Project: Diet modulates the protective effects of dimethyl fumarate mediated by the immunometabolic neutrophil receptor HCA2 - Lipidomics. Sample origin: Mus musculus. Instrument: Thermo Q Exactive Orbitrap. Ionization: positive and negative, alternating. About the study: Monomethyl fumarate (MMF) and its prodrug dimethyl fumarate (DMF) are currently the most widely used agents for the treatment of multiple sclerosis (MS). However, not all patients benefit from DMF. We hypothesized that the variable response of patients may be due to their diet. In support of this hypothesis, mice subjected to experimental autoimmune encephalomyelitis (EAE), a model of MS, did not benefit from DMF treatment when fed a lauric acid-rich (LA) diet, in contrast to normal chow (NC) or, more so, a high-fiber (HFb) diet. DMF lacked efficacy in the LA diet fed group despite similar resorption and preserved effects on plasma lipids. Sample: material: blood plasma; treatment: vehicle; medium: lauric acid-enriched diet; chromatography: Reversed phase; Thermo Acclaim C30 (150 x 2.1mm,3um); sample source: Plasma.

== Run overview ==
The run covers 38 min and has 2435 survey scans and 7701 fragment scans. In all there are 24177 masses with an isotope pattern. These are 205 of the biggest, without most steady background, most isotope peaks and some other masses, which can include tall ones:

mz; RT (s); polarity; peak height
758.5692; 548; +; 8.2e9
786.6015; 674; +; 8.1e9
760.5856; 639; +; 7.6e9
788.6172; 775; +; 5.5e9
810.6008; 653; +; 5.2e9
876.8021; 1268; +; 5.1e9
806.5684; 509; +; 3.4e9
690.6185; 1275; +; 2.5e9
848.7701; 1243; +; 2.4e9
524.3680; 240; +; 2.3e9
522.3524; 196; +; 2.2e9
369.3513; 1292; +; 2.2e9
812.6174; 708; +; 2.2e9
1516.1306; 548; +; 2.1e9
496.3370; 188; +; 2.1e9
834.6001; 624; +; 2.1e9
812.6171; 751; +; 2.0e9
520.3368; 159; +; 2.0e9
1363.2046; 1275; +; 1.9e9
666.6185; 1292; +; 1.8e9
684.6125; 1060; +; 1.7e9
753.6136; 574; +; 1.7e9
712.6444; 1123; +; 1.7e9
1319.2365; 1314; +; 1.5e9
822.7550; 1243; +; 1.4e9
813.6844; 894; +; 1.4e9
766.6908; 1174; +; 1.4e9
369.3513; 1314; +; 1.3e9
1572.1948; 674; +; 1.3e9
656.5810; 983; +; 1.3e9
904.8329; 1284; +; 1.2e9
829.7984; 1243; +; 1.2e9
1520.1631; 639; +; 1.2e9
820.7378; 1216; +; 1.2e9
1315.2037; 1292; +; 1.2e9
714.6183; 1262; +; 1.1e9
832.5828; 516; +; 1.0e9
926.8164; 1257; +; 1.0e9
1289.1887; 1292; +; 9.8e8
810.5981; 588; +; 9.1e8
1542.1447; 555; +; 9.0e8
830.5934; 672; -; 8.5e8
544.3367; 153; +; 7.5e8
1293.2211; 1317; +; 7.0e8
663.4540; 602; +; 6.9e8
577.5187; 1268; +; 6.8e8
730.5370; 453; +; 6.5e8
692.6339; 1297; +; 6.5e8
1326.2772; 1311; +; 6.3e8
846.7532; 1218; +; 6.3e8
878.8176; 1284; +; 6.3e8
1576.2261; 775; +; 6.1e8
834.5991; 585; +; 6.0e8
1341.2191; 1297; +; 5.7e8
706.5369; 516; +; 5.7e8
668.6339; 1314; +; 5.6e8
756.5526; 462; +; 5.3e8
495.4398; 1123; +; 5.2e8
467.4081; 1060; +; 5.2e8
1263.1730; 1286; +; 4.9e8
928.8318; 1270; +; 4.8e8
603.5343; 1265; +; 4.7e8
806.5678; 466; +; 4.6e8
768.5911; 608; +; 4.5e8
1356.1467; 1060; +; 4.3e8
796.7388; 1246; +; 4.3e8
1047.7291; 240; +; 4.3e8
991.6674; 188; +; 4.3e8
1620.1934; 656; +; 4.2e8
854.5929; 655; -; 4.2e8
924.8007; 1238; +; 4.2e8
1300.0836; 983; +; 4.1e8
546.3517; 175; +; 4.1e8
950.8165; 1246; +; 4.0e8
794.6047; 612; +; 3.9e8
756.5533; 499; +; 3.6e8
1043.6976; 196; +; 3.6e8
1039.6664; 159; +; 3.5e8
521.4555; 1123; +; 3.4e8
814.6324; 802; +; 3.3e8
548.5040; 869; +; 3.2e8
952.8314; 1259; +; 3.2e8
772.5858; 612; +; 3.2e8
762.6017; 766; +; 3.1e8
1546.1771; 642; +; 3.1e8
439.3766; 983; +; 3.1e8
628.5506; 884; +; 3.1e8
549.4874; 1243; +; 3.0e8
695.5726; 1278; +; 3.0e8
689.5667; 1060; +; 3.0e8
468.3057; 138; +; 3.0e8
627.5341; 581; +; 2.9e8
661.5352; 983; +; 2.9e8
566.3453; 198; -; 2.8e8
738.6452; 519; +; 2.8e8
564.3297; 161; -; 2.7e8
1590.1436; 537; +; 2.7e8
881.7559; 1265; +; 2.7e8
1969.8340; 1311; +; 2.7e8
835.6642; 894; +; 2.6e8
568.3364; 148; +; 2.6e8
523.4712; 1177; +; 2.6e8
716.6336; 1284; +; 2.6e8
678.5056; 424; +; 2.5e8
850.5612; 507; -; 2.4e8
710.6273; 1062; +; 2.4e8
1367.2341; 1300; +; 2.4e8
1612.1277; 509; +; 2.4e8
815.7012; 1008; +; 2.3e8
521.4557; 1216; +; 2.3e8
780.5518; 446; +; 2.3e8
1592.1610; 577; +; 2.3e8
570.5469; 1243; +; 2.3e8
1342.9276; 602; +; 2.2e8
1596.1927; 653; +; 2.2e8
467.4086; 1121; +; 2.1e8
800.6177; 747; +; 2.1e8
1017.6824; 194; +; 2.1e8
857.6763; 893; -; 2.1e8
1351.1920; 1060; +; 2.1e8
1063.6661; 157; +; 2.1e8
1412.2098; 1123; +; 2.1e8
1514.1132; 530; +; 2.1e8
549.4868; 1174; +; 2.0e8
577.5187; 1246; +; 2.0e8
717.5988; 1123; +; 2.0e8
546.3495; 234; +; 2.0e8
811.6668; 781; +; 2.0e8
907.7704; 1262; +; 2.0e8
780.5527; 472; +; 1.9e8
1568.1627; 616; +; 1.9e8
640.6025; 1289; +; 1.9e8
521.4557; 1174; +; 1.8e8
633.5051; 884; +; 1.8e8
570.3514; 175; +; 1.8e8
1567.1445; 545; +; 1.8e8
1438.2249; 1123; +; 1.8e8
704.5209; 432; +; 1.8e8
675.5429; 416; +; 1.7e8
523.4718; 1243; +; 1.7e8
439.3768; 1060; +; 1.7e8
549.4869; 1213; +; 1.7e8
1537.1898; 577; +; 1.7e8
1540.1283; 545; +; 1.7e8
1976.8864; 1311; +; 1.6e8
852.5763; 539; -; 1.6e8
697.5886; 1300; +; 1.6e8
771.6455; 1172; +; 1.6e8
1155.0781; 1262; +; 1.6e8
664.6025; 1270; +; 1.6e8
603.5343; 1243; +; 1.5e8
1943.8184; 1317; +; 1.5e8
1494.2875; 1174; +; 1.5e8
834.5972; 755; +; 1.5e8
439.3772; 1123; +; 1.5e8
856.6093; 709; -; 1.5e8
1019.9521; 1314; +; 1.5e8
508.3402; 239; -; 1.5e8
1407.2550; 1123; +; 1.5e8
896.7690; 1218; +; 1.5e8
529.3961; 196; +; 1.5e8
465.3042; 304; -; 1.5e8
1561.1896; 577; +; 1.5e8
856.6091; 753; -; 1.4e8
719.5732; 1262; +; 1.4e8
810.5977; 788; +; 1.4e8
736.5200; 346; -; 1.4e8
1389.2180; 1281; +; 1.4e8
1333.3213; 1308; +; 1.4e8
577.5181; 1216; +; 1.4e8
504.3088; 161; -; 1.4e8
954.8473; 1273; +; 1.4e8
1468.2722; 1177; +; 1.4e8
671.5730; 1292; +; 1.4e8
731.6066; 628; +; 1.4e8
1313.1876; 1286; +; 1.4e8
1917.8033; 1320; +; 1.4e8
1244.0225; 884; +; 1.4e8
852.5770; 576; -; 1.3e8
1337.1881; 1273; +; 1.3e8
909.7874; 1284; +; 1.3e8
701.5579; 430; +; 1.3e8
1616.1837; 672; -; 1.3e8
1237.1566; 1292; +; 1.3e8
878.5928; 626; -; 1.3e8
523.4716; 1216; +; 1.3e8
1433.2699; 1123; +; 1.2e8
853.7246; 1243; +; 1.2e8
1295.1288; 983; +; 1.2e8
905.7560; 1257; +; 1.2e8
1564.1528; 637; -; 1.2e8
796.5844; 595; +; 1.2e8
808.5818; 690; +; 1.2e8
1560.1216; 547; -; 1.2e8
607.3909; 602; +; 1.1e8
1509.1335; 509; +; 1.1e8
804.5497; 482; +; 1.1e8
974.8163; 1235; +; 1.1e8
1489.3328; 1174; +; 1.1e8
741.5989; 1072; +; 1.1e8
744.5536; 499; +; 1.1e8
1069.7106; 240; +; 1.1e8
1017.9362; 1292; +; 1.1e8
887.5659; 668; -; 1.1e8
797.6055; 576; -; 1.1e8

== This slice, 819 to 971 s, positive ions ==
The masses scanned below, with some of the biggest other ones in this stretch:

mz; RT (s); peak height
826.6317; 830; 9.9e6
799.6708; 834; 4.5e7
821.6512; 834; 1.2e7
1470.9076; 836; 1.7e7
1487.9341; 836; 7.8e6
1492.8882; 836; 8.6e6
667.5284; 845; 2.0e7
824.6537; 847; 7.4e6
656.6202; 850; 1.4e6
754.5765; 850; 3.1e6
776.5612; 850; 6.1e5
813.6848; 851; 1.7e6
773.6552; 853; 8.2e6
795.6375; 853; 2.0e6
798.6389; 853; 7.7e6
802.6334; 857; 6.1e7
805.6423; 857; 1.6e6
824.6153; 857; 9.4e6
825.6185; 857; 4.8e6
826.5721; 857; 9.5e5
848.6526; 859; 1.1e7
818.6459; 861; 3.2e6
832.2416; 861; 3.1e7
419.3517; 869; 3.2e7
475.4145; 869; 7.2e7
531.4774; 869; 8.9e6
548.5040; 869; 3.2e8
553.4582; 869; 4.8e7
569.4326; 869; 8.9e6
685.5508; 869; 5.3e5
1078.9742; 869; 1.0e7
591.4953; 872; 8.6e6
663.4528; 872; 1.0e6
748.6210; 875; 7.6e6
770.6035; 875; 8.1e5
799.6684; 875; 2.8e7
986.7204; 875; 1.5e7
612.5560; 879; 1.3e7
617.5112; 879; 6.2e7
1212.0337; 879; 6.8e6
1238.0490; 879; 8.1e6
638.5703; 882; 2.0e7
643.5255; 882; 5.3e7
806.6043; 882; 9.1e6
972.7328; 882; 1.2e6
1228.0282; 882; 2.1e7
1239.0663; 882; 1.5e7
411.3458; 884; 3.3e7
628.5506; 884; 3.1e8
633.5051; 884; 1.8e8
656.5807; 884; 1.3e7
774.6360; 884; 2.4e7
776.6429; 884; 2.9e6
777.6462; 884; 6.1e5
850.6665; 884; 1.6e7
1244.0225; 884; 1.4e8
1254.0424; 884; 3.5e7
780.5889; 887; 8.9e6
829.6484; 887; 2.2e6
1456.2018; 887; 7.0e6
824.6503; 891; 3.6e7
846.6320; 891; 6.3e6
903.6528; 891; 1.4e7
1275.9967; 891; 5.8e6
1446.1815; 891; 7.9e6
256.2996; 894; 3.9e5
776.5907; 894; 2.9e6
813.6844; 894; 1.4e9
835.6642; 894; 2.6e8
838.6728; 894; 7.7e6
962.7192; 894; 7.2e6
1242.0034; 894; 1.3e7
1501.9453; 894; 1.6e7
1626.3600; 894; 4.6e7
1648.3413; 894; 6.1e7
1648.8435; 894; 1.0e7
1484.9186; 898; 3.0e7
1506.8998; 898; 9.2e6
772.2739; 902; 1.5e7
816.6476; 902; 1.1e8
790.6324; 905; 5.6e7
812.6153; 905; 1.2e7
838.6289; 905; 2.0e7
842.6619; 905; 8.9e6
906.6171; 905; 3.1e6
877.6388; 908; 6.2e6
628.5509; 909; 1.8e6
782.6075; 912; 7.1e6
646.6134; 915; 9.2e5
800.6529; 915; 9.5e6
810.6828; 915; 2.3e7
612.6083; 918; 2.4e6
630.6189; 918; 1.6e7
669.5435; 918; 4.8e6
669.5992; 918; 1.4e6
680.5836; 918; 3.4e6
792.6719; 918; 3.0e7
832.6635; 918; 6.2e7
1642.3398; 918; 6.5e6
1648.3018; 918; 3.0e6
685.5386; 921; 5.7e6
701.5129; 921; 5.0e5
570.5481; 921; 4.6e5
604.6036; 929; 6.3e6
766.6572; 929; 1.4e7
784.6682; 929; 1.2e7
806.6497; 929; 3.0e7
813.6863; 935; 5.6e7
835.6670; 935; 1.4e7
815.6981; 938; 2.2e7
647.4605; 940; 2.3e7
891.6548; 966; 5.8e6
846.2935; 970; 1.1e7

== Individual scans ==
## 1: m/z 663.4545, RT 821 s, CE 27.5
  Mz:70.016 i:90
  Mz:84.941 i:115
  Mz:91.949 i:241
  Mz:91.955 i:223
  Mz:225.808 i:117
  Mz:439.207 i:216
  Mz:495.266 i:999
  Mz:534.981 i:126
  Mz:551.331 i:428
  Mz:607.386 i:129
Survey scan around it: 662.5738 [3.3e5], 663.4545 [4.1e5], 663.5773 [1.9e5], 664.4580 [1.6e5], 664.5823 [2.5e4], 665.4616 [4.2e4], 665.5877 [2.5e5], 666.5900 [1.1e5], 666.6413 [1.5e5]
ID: [M+H]+ of C42H63O4P, probably Tris(2,4-di-tert-butylphenyl)phosphate, CC(C)(C)c1ccc(OP(=O)(Oc2ccc(C(C)(C)C)cc2C(C)(C)C)Oc2ccc(C(C)(C)C)cc2C(C)(C)C)c(C(C)(C)C)c1. This scan alone may not settle the call.
Chance of each structure for C42H63O4P [M+H]+:
  0.71 Tris(2,4-di-tert-butylphenyl)phosphate, CC(C)(C)c1ccc(OP(=O)(Oc2ccc(C(C)(C)C)cc2C(C)(C)C)Oc2ccc(C(C)(C)C)cc2C(C)(C)C)c(C(C)(C)C)c1
  0.04 tris(3,5-ditert-butylphenyl) phosphate, CC(C)(C)c1cc(OP(=O)(Oc2cc(C(C)(C)C)cc(C(C)(C)C)c2)Oc2cc(C(C)(C)C)cc(C(C)(C)C)c2)cc(C(C)(C)C)c1
  0.25 not listed

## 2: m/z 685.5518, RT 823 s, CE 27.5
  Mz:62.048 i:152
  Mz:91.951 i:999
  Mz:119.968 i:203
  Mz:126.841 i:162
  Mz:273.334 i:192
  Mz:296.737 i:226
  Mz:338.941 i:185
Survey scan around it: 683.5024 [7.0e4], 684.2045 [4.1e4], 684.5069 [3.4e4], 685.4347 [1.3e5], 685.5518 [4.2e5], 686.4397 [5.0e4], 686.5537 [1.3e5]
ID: Likely inorganic or metal-containing ion.

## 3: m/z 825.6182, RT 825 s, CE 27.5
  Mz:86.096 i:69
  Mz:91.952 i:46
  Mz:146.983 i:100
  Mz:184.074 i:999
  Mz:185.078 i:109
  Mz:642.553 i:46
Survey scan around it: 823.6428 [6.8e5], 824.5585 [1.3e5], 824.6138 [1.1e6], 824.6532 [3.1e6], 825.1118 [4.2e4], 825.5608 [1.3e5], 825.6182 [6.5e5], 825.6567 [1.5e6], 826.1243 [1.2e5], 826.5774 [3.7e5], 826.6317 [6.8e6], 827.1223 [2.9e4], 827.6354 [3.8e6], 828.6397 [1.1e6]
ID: Best ion formula, uncertain: C47H87NO8P+. The spectrum may be mixed.

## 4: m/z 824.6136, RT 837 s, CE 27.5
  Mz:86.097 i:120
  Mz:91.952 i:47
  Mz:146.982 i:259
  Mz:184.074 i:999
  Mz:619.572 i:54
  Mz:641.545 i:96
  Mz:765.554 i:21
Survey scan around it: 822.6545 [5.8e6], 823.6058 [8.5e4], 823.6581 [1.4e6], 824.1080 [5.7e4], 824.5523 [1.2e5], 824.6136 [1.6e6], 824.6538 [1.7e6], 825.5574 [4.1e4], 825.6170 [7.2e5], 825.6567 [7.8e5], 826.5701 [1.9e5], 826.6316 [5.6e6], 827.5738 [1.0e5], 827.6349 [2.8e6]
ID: Ion C47H87NO8P+, likely [M+H]+ of C47H86NO8P; structure open. Likely class: Glycerophospholipids.

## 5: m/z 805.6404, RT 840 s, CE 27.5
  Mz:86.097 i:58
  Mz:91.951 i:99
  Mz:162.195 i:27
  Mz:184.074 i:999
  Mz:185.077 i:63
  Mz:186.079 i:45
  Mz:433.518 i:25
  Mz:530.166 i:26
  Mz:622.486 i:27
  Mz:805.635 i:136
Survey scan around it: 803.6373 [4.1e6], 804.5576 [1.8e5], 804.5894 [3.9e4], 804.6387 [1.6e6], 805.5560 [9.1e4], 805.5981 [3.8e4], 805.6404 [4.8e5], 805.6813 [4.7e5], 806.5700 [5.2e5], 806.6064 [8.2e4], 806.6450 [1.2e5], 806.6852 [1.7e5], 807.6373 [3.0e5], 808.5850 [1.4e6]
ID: Tentatively the lipid PC 36:1 (C44H86NO8P, [M+NH4]+). This ion alone may not settle the call. The spectrum may be mixed.

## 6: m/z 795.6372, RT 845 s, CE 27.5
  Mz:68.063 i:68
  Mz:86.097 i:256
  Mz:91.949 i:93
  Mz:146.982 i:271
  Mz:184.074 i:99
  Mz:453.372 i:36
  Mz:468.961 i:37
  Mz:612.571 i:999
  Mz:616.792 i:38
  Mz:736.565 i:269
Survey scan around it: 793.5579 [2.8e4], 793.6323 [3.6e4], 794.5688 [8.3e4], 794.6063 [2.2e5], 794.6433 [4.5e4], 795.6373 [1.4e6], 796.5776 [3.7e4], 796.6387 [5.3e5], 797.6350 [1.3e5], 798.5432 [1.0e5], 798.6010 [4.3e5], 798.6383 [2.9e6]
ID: Losses from the precursor: C3H9N to 736.565. Probably SM 39:1;O2, C44H89N2O6P, as [M+Na]+.

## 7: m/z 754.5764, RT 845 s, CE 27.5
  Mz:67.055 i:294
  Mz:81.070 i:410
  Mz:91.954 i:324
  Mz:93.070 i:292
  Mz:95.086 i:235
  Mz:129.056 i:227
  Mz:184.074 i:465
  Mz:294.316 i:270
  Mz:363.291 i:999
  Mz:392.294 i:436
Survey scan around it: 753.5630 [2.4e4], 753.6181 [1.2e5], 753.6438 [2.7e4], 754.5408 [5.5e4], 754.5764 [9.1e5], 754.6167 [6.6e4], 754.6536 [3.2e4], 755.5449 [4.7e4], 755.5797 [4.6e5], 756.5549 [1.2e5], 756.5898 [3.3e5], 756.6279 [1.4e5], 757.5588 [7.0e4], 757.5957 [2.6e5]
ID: Ion formula C43H81NO7P+; adduct and structure open.

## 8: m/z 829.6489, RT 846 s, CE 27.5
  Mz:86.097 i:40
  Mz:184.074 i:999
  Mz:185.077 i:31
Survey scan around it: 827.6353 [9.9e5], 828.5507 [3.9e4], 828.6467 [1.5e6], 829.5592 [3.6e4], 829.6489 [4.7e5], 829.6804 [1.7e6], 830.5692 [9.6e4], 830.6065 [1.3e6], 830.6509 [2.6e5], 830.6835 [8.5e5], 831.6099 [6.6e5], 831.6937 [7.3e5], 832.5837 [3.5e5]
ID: Best ion formula, uncertain: C47H91NO8P+. The spectrum may be mixed.

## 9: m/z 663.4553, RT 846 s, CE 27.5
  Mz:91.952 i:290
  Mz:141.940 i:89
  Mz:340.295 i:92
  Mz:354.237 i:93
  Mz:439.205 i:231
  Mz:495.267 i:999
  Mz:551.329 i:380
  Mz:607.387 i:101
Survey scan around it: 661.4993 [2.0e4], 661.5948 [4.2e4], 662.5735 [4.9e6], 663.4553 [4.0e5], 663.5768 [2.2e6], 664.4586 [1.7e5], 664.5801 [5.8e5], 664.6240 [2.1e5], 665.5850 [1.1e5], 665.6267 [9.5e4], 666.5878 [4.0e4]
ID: Likely Tris(2,4-di-tert-butylphenyl)phosphate, CC(C)(C)c1ccc(OP(=O)(Oc2ccc(C(C)(C)C)cc2C(C)(C)C)Oc2ccc(C(C)(C)C)cc2C(C)(C)C)c(C(C)(C)C)c1 or a close isomer (C42H63O4P, [M+H]+). The spectrum may be mixed.
Chance of each structure for C42H63O4P [M+H]+:
  0.48 Tris(2,4-di-tert-butylphenyl)phosphate, CC(C)(C)c1ccc(OP(=O)(Oc2ccc(C(C)(C)C)cc2C(C)(C)C)Oc2ccc(C(C)(C)C)cc2C(C)(C)C)c(C(C)(C)C)c1
  0.04 tris(3,5-ditert-butylphenyl) phosphate, CC(C)(C)c1cc(OP(=O)(Oc2cc(C(C)(C)C)cc(C(C)(C)C)c2)Oc2cc(C(C)(C)C)cc(C(C)(C)C)c2)cc(C(C)(C)C)c1
  0.48 not listed

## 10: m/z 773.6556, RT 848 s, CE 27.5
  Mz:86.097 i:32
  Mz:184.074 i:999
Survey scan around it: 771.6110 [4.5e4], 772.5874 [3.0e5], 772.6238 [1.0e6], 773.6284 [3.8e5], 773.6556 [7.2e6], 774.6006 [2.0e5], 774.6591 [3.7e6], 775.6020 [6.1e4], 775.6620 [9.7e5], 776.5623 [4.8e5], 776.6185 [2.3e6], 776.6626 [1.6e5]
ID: Appears at about the same time as scan 6, and together they fit one molecule, C44H89N2O6P, as [M+Na]+ there and [M+H]+ here. [M+H]+ of SM 39:1;O2, C44H89N2O6P.

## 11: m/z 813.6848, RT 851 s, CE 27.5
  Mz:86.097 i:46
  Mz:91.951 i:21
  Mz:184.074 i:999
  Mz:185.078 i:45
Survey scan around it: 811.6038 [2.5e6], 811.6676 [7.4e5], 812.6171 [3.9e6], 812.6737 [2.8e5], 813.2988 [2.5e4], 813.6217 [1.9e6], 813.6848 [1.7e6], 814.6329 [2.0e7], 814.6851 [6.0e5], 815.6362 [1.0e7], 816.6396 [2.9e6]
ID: [M+H]+ of SM 42:2;O2, C47H93N2O6P.

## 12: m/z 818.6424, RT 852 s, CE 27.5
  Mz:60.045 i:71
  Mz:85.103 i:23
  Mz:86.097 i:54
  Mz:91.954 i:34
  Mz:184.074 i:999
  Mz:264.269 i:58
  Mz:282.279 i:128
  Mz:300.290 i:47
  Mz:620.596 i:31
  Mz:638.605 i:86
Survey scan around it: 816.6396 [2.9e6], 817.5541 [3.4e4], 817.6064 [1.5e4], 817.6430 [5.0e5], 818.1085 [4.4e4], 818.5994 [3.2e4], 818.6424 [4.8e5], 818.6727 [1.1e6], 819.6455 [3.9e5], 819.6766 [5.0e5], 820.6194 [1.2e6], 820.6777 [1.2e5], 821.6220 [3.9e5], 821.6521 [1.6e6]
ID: Ion formula C47H90NNaO6P+; adduct and structure open. This ion alone may not settle the call.

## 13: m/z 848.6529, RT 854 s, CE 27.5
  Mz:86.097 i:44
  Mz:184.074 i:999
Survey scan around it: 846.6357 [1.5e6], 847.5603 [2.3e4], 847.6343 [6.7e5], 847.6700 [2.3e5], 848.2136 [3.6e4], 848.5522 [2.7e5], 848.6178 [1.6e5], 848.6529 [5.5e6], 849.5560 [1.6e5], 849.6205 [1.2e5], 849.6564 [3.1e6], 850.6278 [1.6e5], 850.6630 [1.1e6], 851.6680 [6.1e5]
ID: Lipid: PC O-42:6 (C50H90NO7P, [M+H]+).

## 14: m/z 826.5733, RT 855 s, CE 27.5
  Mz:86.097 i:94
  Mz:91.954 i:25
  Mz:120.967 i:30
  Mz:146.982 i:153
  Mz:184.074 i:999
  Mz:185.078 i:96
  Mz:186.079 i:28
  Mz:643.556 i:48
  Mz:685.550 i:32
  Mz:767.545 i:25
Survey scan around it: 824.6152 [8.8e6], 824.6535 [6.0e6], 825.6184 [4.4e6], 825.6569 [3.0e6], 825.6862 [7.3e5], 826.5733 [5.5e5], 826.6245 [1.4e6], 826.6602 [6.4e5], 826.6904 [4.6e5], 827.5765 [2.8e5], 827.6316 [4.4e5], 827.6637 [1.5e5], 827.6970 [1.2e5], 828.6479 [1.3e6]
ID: Ion formula C47H82NNaO7P+; adduct and structure open. Likely class: Glycerophospholipids. This ion alone may not settle the call.

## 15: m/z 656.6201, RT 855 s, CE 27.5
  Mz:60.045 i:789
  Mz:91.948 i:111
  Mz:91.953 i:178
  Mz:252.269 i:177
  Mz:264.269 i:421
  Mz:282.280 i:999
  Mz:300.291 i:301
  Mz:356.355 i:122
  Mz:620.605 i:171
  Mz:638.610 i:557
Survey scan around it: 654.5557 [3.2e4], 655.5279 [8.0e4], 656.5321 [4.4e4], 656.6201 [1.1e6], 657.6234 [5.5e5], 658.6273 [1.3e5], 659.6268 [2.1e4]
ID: Ion formula C40H82NO5+; adduct and structure open.

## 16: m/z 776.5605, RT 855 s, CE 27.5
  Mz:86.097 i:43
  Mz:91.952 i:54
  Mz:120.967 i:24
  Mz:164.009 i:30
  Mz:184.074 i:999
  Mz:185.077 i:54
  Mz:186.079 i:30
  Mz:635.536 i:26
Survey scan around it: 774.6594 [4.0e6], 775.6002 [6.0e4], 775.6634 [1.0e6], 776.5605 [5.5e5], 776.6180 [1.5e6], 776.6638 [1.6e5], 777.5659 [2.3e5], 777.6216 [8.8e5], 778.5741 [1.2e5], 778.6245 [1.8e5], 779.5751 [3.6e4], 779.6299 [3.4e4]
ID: Ion C45H79NO7P+, likely [M+H]+ of C45H78NO7P; structure open.

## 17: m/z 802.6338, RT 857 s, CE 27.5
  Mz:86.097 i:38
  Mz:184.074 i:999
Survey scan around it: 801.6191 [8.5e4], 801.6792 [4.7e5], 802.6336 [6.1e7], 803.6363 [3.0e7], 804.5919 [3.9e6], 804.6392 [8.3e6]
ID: [M+H]+ of PC 37:1, C45H88NO8P.

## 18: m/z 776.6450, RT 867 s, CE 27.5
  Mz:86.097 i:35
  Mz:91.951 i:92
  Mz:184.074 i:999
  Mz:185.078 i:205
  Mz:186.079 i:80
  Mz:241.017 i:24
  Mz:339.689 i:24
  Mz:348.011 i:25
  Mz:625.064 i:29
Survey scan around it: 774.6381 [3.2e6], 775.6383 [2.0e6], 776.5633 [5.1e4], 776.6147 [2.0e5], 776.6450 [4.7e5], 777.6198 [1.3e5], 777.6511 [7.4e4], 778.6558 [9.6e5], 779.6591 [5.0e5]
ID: [M+H]+ of PC O-36:1, C44H88NO7P. What was isolated is the M+2 isotope of that ion.

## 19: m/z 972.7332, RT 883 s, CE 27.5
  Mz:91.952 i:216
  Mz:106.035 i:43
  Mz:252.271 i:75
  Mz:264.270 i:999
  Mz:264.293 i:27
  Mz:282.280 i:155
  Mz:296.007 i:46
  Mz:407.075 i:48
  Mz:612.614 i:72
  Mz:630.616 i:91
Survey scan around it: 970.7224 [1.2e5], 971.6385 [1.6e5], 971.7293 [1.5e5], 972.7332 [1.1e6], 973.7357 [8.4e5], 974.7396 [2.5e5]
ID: Ion C54H102NO13+, likely [M+H]+ of C54H101NO13; structure open.

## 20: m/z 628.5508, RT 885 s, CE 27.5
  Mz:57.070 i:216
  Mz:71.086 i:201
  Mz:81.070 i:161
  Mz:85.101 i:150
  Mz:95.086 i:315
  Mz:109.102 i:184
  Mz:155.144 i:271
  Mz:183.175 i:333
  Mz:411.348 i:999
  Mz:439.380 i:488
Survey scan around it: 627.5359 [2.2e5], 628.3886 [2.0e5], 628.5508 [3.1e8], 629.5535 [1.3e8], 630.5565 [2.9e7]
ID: triacylglycerol; TG 34:0; C37H70O6; [M+NH4]+. Only the total of carbons and double bonds is known.

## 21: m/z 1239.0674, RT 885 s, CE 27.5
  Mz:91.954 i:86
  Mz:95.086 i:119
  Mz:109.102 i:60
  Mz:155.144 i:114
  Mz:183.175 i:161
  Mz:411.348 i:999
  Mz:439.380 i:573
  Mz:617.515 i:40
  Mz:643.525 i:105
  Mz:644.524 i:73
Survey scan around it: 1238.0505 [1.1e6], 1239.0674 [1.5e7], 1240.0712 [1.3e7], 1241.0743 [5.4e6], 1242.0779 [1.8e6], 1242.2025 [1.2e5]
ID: Appears at about the same time as scan 20, and the two masses fit one molecule, C37H70O6, as [M+NH4]+ there and [2M+NH4]+ here. The ion is then C74H144NO12+.

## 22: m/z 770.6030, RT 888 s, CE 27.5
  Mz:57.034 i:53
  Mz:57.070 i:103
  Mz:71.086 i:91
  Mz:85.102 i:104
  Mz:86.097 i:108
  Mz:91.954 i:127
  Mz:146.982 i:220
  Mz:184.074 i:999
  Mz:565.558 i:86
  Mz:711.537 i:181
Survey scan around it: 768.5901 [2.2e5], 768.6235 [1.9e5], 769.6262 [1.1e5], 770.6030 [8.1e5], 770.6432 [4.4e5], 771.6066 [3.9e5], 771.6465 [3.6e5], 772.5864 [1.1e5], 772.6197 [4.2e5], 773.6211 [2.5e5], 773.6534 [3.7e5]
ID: Ion formula C42H86NNaO7P+; adduct and structure open. This ion alone may not settle the call.

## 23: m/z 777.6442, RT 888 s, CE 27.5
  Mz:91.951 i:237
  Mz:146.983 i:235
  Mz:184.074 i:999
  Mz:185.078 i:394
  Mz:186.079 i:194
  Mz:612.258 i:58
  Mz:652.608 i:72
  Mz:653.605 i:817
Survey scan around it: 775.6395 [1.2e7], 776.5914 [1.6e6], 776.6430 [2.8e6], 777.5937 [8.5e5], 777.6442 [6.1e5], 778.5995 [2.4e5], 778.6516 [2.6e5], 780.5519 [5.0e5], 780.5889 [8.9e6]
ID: Tentatively the lipid PC O-35:1 (C43H86NO7P, [M+NH4]+). The spectrum may be mixed.

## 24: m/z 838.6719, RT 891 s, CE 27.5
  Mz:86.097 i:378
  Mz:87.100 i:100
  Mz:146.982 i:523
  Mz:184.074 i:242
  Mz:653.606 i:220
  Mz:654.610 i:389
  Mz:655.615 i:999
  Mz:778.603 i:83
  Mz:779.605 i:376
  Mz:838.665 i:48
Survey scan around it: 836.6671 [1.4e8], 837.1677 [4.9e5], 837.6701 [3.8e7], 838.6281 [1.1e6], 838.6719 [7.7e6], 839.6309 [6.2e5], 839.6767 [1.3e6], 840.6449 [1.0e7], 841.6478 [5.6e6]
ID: Ion formula C46H94N3NaO6P+; adduct and structure open. This ion alone may not settle the call.

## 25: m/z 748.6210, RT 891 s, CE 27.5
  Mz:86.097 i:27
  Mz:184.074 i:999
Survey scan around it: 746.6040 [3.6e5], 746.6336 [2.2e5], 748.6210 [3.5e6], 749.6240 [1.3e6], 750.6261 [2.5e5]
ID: [M+H]+ of PC O-34:0, C42H86NO7P.

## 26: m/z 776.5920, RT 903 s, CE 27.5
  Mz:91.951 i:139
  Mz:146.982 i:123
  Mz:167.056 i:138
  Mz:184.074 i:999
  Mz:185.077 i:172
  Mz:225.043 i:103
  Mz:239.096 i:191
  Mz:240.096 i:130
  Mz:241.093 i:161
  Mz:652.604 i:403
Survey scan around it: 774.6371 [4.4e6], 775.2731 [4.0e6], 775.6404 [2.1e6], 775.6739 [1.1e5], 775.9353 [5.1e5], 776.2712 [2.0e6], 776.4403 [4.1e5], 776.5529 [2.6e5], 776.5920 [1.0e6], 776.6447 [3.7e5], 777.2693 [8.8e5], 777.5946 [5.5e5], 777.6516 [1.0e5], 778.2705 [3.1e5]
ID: Ion formula C44H84NNaO6P+; adduct and structure open. This ion alone may not settle the call.

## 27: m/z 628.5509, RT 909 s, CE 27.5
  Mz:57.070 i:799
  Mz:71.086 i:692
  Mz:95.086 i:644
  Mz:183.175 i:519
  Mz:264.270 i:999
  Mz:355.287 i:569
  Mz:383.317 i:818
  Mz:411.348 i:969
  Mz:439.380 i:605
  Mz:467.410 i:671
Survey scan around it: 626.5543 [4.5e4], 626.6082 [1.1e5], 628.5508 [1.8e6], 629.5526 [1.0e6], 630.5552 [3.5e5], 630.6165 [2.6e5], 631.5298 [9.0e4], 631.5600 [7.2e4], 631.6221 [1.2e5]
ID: Ion formula C37H74NO6+; adduct and structure open.

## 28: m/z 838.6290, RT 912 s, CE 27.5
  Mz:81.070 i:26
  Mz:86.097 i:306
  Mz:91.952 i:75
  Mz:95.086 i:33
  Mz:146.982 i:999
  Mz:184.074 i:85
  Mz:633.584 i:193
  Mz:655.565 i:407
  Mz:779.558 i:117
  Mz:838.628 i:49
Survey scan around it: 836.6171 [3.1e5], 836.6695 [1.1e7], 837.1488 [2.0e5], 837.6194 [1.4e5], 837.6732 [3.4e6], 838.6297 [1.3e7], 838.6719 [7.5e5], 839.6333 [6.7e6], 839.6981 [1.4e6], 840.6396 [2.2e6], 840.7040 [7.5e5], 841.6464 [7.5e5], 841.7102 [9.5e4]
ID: Ion formula C46H90NNaO8P+; adduct and structure open. This ion alone may not settle the call.

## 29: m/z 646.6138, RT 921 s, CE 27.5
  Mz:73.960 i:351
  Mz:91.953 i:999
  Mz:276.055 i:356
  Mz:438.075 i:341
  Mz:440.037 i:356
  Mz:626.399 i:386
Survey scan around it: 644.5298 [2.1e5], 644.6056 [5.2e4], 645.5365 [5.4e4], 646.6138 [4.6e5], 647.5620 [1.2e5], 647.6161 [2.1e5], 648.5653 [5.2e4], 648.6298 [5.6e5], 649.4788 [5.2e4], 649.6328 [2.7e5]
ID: Best ion formula, uncertain: C42H80NO3+. This ion alone may not settle the call. Much of the strong signal is not assigned to this ion.

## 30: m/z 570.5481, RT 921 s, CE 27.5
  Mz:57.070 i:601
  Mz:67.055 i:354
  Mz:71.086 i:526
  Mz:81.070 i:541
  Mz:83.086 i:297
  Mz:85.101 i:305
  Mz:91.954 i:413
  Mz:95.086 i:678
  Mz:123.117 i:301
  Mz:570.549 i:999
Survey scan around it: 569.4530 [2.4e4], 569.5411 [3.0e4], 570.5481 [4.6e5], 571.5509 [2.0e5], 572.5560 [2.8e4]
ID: Small ions: 95.086 C7H11+, 81.070 C6H9+, 71.086 C5H11+, 67.055 C5H7+, 57.070 C4H9+. Ranked ion formulas (unconfirmed): C35H72NO4+ 0.38. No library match.

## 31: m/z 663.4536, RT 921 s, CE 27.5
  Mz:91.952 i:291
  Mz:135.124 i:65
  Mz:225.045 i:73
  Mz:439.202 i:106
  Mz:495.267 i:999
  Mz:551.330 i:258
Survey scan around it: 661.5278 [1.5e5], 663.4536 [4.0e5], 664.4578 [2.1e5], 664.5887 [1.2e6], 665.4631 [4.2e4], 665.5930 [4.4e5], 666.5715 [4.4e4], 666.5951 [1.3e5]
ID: Likely Tris(2,4-di-tert-butylphenyl)phosphate, CC(C)(C)c1ccc(OP(=O)(Oc2ccc(C(C)(C)C)cc2C(C)(C)C)Oc2ccc(C(C)(C)C)cc2C(C)(C)C)c(C(C)(C)C)c1 or a close isomer (C42H63O4P, [M+H]+).
Chance of each structure for C42H63O4P [M+H]+:
  0.38 Tris(2,4-di-tert-butylphenyl)phosphate, CC(C)(C)c1ccc(OP(=O)(Oc2ccc(C(C)(C)C)cc2C(C)(C)C)Oc2ccc(C(C)(C)C)cc2C(C)(C)C)c(C(C)(C)C)c1
  0.04 tris(3,5-ditert-butylphenyl) phosphate, CC(C)(C)c1cc(OP(=O)(Oc2cc(C(C)(C)C)cc(C(C)(C)C)c2)Oc2cc(C(C)(C)C)cc(C(C)(C)C)c2)cc(C(C)(C)C)c1
  0.58 not listed

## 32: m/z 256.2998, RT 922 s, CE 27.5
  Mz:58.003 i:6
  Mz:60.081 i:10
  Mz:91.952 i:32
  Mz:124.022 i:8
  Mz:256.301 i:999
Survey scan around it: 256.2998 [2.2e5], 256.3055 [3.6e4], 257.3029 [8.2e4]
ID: Best ion formula, uncertain: C17H38N+.

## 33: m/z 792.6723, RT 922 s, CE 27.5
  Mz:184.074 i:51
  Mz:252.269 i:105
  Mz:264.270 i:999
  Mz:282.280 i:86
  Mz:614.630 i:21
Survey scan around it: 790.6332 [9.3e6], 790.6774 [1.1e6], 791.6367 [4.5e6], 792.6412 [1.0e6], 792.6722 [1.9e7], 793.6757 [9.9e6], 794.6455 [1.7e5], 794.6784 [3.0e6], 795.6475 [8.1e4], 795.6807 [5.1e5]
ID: Probably HexCer 42:2;O2, C48H91NO8, as [M+H-H2O]+.

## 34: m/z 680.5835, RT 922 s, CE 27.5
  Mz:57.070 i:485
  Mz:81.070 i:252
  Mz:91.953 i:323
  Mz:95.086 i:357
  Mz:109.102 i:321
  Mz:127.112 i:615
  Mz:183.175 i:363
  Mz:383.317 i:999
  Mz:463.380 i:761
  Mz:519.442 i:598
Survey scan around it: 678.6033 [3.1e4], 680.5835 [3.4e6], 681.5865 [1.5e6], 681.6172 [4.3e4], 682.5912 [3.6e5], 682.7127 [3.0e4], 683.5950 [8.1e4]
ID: triacylglycerol; TG 38:2; C41H74O6; [M+NH4]+.

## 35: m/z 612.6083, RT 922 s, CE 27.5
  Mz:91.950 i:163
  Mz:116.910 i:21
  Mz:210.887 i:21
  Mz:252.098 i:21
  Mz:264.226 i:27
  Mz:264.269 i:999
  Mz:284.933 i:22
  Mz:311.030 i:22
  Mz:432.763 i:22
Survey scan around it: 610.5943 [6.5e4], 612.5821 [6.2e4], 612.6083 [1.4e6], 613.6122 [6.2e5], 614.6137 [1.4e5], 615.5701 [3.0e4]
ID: Tentatively the lipid Cer 42:2;O2 (C42H81NO3, [M+H-2H2O]+). This ion alone may not settle the call.

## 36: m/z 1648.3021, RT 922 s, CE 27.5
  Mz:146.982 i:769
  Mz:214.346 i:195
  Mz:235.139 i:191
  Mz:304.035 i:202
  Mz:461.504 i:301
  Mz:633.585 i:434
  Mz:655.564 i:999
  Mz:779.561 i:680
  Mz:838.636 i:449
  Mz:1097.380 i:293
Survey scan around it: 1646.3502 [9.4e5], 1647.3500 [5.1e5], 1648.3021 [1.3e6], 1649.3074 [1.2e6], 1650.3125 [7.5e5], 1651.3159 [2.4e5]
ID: Best ion formula, uncertain: C96H181N2O14P2+. This ion alone may not settle the call. Much of the strong signal is not assigned to this ion.

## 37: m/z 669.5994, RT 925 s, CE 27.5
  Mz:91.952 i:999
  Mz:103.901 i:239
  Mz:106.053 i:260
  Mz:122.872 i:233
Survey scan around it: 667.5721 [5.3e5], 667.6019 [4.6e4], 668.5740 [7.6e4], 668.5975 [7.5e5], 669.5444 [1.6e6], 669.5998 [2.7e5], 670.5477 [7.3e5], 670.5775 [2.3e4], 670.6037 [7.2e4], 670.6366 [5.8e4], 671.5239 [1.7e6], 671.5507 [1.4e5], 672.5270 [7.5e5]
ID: Likely inorganic or metal-containing ion. The spectrum may be mixed.

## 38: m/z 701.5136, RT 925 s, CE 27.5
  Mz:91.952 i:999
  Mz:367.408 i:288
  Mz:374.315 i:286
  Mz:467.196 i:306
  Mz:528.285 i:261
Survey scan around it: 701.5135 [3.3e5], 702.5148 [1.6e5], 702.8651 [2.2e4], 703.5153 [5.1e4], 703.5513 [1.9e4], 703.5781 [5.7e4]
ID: Comes out with scan 34, and the two masses fit one molecule, C41H74O6, as [M+NH4]+ there and [M+K]+ here. The ion is then C41H74KO6+.

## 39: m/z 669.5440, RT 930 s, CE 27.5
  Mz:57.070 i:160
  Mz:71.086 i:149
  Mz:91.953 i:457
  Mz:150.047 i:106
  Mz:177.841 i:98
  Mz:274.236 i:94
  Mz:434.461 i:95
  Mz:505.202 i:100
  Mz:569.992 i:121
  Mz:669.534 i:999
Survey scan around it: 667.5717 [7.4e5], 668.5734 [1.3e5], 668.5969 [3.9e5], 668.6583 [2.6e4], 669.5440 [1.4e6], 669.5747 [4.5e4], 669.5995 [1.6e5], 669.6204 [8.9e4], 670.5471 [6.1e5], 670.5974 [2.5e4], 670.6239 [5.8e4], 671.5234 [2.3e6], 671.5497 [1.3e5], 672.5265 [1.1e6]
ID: Small ions: 71.086 C5H11+, 57.070 C4H9+. No formula scored well. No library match.

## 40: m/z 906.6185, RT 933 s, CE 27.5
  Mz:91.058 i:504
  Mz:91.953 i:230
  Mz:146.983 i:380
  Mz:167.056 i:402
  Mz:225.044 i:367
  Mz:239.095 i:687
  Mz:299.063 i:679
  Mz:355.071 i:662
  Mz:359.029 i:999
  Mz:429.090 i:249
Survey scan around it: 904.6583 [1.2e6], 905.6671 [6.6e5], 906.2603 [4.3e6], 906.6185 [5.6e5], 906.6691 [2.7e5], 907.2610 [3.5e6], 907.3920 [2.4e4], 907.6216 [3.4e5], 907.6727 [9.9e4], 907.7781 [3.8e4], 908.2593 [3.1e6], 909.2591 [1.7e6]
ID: Likely siloxane background ion. The spectrum may be mixed.

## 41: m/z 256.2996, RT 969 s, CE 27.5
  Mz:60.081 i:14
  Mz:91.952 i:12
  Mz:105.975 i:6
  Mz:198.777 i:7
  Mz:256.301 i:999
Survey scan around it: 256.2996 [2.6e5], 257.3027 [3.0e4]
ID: Best ion formula, uncertain: C17H38N+.

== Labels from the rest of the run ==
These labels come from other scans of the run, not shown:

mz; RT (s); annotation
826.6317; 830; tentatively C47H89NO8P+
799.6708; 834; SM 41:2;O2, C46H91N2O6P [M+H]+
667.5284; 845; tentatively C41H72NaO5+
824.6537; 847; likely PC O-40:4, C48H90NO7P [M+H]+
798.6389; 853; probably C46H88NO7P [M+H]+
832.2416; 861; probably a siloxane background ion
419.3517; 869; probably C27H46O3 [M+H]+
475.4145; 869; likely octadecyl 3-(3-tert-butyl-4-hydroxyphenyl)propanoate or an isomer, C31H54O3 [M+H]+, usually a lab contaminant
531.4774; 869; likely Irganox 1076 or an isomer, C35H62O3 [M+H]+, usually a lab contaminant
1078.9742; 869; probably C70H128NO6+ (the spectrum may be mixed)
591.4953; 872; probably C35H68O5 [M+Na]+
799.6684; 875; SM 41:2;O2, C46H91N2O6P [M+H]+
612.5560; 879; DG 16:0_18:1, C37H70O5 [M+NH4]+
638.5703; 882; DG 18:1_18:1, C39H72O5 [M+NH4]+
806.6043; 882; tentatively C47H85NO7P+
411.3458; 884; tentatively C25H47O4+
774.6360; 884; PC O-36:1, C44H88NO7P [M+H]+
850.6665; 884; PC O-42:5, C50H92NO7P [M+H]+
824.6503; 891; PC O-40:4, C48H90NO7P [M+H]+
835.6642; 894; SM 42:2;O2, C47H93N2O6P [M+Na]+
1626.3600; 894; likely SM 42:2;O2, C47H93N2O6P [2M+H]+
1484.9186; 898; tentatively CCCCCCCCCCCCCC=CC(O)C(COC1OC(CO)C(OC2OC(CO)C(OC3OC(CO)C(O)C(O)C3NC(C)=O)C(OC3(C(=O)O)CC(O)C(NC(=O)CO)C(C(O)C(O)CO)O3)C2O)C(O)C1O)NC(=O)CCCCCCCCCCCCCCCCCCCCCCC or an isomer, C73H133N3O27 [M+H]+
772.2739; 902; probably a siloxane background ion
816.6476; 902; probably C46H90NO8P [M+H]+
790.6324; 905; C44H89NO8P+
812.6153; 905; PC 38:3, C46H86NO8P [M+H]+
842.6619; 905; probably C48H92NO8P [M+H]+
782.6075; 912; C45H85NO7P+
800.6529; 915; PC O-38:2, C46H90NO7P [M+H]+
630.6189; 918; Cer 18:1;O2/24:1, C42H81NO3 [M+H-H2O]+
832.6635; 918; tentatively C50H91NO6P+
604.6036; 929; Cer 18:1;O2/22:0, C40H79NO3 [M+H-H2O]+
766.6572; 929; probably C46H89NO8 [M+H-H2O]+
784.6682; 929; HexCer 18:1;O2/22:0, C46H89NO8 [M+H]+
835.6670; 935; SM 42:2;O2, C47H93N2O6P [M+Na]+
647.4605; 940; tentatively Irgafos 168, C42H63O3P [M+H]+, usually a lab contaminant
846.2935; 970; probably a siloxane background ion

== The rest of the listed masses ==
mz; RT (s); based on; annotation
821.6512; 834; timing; probably [M+Na]+ of the molecule that gives 799.6708 (SM 41:2;O2)
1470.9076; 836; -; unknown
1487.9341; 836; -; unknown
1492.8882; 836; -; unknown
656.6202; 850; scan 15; C40H82NO5+
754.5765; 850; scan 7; C43H81NO7P+
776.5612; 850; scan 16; probably C45H78NO7P [M+H]+
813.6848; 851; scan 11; SM 42:2;O2, C47H93N2O6P [M+H]+
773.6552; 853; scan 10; SM 39:1;O2, C44H89N2O6P [M+H]+
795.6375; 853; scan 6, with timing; probably [M+Na]+ of the molecule that gives 773.6552 (SM 39:1;O2)
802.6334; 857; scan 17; PC 37:1, C45H88NO8P [M+H]+
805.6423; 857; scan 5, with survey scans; probably an isotope peak of 802.6334, and not the ion that its scan alone suggests
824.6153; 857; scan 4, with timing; probably C47H86NO8P [M+H]+, though it may just be [M+Na]+ of the molecule that gives 802.6334 (PC 37:1)
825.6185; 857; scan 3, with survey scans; probably an isotope peak of 824.6153
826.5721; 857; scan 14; probably C47H82NNaO7P+
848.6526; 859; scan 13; PC O-42:6, C50H90NO7P [M+H]+
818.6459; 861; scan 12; probably C47H90NNaO6P+
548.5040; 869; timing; probably [M+NH4]+ of the molecule that gives 531.4774 (likely Irganox 1076 or an isomer), usually a lab contaminant
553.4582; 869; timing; probably [M+Na]+ of the molecule that gives 531.4774 (likely Irganox 1076 or an isomer), usually a lab contaminant
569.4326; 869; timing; probably [M+K]+ of the molecule that gives 531.4774 (likely Irganox 1076 or an isomer), usually a lab contaminant
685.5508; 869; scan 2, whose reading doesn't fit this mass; unknown
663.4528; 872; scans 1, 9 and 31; likely Tris(2,4-di-tert-butylphenyl)phosphate, C42H63O4P [M+H]+, usually a lab contaminant
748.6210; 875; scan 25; PC O-34:0, C42H86NO7P [M+H]+
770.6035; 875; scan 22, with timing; probably [M+Na]+ of the molecule that gives 748.6210 (PC O-34:0)
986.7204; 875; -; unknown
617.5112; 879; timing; probably [M+Na]+ of the molecule that gives 612.5560 (DG 16:0_18:1)
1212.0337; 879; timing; probably [2M+Na]+ of the molecule that gives 612.5560 (DG 16:0_18:1)
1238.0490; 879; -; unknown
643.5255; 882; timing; probably [M+Na]+ of the molecule that gives 638.5703 (DG 18:1_18:1)
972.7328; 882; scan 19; probably C54H101NO13 [M+H]+
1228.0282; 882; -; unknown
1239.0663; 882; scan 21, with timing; probably [2M+NH4]+ of the molecule that gives 628.5506 (TG 34:0)
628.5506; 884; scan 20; TG 34:0, C37H70O6 [M+NH4]+
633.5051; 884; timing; probably [M+Na]+ of the molecule that gives 628.5506 (TG 34:0)
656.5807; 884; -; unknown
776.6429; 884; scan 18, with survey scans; probably an isotope peak of 774.6360
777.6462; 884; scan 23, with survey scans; probably an isotope peak of 774.6360, and not the ion that its scan alone suggests
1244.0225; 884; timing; probably [2M+Na]+ of the molecule that gives 628.5506 (TG 34:0)
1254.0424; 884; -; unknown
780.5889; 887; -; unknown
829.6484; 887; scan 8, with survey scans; probably an isotope peak of 828.6452
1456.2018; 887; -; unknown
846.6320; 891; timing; probably [M+Na]+ of the molecule that gives 824.6503 (PC O-40:4)
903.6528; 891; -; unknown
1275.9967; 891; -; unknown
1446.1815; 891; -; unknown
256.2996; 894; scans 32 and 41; tentatively C17H38N+
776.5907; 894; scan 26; probably C44H84NNaO6P+
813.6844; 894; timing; probably [M+H]+ of the molecule that gives 835.6642 (SM 42:2;O2)
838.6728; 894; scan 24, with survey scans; probably an isotope peak of 835.6642, and not the ion that its scan alone suggests
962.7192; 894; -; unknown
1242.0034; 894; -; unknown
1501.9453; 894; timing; probably [M+NH4]+ of the molecule that gives 1484.9186 (C73H133N3O27)
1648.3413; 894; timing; probably [2M+Na]+ of the molecule that gives 835.6642 (SM 42:2;O2)
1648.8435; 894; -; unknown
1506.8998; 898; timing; probably [M+Na]+ of the molecule that gives 1484.9186 (C73H133N3O27)
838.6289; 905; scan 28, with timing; probably [M+Na]+ of the molecule that gives 816.6476 (C46H90NO8P)
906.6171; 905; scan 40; probably a siloxane background ion
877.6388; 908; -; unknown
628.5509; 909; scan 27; C37H74NO6+
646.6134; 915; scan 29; tentatively C42H80NO3+ (the spectrum may be mixed)
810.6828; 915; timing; probably [M+H]+ of the molecule that gives 792.6719 (likely HexCer 42:2;O2)
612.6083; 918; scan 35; tentatively Cer 42:2;O2, C42H81NO3 [M+H-2H2O]+
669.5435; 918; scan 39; unknown
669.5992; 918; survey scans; probably an isotope peak of 668.5960
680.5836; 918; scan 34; TG 38:2, C41H74O6 [M+NH4]+
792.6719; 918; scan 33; likely HexCer 42:2;O2, C48H91NO8 [M+H-H2O]+
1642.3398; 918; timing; probably [2M+Na]+ of the molecule that gives 792.6719 (likely HexCer 42:2;O2)
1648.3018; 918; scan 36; tentatively C96H181N2O14P2+ (the spectrum may be mixed)
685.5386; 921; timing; probably [M+Na]+ of the molecule that gives 680.5836 (TG 38:2)
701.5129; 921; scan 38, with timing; probably [M+K]+ of the molecule that gives 680.5836 (TG 38:2)
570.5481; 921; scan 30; unknown
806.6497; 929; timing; probably [M+Na]+ of the molecule that gives 784.6682 (HexCer 18:1;O2/22:0)
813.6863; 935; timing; probably [M+H]+ of the molecule that gives 835.6670 (SM 42:2;O2)
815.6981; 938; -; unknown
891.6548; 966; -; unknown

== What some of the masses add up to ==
- At 834 s, 2 masses probably come from one molecule, SM 41:2;O2 (C46H91N2O6P): 799.6708 [M+H]+ and 821.6512 [M+Na]+.
- At 853 s, 2 masses probably come from one molecule, SM 39:1;O2 (C44H89N2O6P): 773.6552 [M+H]+ and 795.6375 [M+Na]+.
- At 869 s, 4 masses probably come from one molecule, likely Irganox 1076 or an isomer (C35H62O3), usually a lab contaminant: 531.4774 [M+H]+, 553.4582 [M+Na]+, 548.5040 [M+NH4]+ and 569.4326 [M+K]+.
- At 875 s, 2 masses probably come from one molecule, PC O-34:0 (C42H86NO7P): 748.6210 [M+H]+ and 770.6035 [M+Na]+.
- At 879 s, 3 masses probably come from one molecule, DG 16:0_18:1 (C37H70O5): 612.5560 [M+NH4]+, 617.5112 [M+Na]+ and 1212.0337 [2M+Na]+.
- At 882 s, 2 masses probably come from one molecule, DG 18:1_18:1 (C39H72O5): 638.5703 [M+NH4]+ and 643.5255 [M+Na]+.
- At 884 s, 4 masses probably come from one molecule, TG 34:0 (C37H70O6): 628.5506 [M+NH4]+, 633.5051 [M+Na]+, 1244.0225 [2M+Na]+ and 1239.0663 [2M+NH4]+.
- At 891 s, 2 masses probably come from one molecule, PC O-40:4 (C48H90NO7P): 824.6503 [M+H]+ and 846.6320 [M+Na]+.
- At 894 s, 3 masses probably come from one molecule, SM 42:2;O2 (C47H93N2O6P): 835.6642 [M+Na]+, 813.6844 [M+H]+ and 1648.3413 [2M+Na]+.
- At 898 s, 3 masses probably come from one molecule, tentatively CCCCCCCCCCCCCC=CC(O)C(COC1OC(CO)C(OC2OC(CO)C(OC3OC(CO)C(O)C(O)C3NC(C)=O)C(OC3(C(=O)O)CC(O)C(NC(=O)CO)C(C(O)C(O)CO)O3)C2O)C(O)C1O)NC(=O)CCCCCCCCCCCCCCCCCCCCCCC or an isomer (C73H133N3O27): 1484.9186 [M+H]+, 1506.8998 [M+Na]+ and 1501.9453 [M+NH4]+.
- At 902 s, 2 masses probably come from one molecule, C46H90NO8P: 816.6476 [M+H]+ and 838.6289 [M+Na]+.
- At 918 s, 3 masses probably come from one molecule, TG 38:2 (C41H74O6): 680.5836 [M+NH4]+, 685.5386 [M+Na]+ and 701.5129 [M+K]+.
- At 918 s, 3 masses probably come from one molecule, likely HexCer 42:2;O2 (C48H91NO8): 792.6719 [M+H-H2O]+, 810.6828 [M+H]+ and 1642.3398 [2M+Na]+.
- At 929 s, 2 masses probably come from one molecule, HexCer 18:1;O2/22:0 (C46H89NO8): 784.6682 [M+H]+ and 806.6497 [M+Na]+.
- At 935 s, 2 masses probably come from one molecule, SM 42:2;O2 (C47H93N2O6P): 835.6670 [M+Na]+ and 813.6863 [M+H]+.